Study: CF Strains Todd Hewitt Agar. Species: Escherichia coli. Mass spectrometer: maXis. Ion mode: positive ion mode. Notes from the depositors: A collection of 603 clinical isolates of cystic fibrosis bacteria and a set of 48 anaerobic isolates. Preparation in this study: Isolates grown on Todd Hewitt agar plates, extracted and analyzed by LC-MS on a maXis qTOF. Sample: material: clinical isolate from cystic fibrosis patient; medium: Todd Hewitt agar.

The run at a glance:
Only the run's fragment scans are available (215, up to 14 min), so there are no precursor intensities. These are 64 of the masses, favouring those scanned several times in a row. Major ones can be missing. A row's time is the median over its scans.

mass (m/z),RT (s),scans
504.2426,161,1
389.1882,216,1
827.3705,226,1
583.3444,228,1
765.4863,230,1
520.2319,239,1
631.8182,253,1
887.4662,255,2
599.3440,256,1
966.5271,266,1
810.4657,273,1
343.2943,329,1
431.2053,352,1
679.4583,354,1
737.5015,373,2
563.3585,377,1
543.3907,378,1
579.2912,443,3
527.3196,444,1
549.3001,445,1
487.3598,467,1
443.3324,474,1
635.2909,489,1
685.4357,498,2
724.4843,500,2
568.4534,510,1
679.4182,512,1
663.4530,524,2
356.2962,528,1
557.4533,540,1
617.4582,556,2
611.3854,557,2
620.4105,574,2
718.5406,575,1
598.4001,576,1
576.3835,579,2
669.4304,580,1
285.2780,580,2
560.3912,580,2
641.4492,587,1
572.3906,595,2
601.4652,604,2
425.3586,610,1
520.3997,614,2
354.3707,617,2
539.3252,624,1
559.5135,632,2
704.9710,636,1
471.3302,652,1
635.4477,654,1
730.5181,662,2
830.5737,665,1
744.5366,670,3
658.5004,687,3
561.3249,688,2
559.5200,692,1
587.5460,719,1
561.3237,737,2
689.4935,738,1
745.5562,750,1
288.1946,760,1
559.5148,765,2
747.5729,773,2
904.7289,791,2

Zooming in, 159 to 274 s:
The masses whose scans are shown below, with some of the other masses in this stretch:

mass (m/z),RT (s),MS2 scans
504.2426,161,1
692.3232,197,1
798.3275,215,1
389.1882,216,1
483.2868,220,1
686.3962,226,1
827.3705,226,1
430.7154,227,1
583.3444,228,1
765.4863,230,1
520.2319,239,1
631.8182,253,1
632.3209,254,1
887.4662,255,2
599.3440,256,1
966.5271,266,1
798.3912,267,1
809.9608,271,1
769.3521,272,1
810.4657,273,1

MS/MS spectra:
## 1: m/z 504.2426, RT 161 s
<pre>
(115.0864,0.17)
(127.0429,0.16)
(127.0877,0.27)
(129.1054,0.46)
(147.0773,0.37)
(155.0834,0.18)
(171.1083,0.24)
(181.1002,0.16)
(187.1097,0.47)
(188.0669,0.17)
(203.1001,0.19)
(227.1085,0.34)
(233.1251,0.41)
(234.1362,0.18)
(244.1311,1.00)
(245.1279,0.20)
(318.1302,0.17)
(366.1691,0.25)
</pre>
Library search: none. No formula scored well. By mass alone: 115.0864 C5H11N2O+.

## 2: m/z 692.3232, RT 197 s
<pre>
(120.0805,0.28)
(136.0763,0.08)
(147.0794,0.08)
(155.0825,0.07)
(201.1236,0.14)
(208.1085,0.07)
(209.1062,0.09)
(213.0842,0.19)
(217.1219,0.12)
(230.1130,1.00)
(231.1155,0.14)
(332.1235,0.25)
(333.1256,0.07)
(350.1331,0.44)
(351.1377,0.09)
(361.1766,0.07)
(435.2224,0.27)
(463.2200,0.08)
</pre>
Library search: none. No formula scored well. By mass alone: 136.0763 C8H10NO+, 120.0805 C8H10N+. Commonly read as 120.0805 (phenylalanine immonium), though other structures fit.

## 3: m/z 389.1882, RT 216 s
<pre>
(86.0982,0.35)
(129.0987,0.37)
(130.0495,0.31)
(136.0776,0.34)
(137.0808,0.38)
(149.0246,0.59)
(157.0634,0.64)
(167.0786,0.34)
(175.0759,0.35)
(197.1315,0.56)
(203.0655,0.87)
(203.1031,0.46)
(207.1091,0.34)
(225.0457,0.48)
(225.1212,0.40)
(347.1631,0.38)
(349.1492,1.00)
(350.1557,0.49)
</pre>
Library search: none. No formula scored well. By mass alone: 130.0495 C5H8NO3+.

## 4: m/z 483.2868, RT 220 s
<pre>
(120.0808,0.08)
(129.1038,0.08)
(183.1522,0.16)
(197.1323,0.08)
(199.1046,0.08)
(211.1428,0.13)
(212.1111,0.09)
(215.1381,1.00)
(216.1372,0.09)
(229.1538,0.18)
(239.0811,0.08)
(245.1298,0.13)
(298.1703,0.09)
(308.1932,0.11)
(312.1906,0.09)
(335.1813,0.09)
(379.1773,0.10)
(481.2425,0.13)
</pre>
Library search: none. No formula scored well. By mass alone: 120.0808 C8H10N+.

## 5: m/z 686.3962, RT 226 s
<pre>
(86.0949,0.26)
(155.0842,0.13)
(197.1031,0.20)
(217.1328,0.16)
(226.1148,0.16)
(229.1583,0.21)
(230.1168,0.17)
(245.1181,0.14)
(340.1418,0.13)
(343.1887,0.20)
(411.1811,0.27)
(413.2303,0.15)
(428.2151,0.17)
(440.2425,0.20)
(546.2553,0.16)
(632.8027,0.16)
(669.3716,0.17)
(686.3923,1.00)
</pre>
Likely formula C33H51N9O7 ([M+H]+, ion C33H52N9O7+). This scan alone may not settle the call. Estimated probability 0.81.
Peak formulas, by exact mass:
686.3923 precursor
669.3716 C33H49N8O7+ (NH3 lost)
411.1811 C24H27O6+
230.1168 C14H16NO2+
229.1583 C16H21O+
217.1328 C13H17N2O+
197.1031 C8H13N4O2+
155.0842 C12H11+
86.0949 C5H12N+
Structure candidates for C33H51N9O7 [M+H]+, most likely first:
50% CCC(C)C(NC(=O)C1CCCN1C(=O)C(Cc1ccccc1)NC(=O)C1CCCN1C(=O)CNC(=O)C(N)CCCNC(=N)N)C(=O)O
3% CC(C)CC(NC(=O)C1CCCN1C(=O)C(Cc1ccccc1)NC(=O)C1CCCN1C(=O)CNC(=O)C(N)CCCNC(=N)N)C(=O)O (in silico)
47% other

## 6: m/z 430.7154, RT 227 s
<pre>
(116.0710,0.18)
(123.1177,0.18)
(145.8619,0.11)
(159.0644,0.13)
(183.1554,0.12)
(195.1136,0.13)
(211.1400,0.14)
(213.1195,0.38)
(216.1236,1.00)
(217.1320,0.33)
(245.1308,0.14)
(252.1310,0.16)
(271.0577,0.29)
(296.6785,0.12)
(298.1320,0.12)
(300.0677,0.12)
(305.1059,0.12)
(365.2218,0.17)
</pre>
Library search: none. No formula scored well. By mass alone: 123.1177 C9H15+, 116.0710 C5H10NO2+.

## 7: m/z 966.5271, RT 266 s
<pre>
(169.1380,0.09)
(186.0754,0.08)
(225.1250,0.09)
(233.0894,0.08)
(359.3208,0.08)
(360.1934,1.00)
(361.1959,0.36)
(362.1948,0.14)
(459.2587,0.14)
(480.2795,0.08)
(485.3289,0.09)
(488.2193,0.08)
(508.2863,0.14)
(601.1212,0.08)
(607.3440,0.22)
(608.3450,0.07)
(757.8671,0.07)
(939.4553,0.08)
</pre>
Best ion formula, uncertain: C46H80NO20+. Estimated probability 0.51.
Peak formulas, by exact mass:
607.3440 C33H51O10+
601.1212 C21H29O20+
488.2193 C33H30NO3+
485.3289 C23H49O10+
480.2795 C22H42NO10+
459.2587 C23H39O9+
362.1948 C20H28NO5+
360.1934 C24H26NO2+
225.1250 C16H17O+
186.0754 C8H12NO4+

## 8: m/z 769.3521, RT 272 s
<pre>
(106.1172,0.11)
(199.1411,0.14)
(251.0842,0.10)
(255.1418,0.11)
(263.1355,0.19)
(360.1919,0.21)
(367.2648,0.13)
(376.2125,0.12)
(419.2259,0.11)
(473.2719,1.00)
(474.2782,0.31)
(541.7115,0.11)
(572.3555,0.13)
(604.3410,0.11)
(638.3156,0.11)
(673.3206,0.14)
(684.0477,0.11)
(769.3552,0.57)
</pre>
Likely formula C39H50N6O9 ([M+Na]+, ion C39H50N6NaO9+). This ion alone may not settle the call. Estimated probability 0.74.
Peak formulas, by exact mass:
769.3552 precursor
199.1411 C8H20N2NaO2+

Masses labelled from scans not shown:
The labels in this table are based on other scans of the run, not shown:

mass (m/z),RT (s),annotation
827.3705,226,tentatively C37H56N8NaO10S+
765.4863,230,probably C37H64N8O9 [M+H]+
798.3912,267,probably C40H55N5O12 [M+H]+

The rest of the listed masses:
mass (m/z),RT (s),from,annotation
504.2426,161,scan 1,not assigned
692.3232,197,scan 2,not assigned
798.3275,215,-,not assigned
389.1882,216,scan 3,not assigned
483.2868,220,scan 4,not assigned
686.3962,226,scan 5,probably C33H51N9O7 [M+H]+
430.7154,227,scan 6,not assigned
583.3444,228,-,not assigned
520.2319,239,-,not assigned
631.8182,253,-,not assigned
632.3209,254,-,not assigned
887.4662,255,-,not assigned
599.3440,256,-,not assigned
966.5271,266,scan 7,tentatively C46H80NO20+
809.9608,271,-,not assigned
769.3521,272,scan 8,probably C39H50N6O9 [M+Na]+
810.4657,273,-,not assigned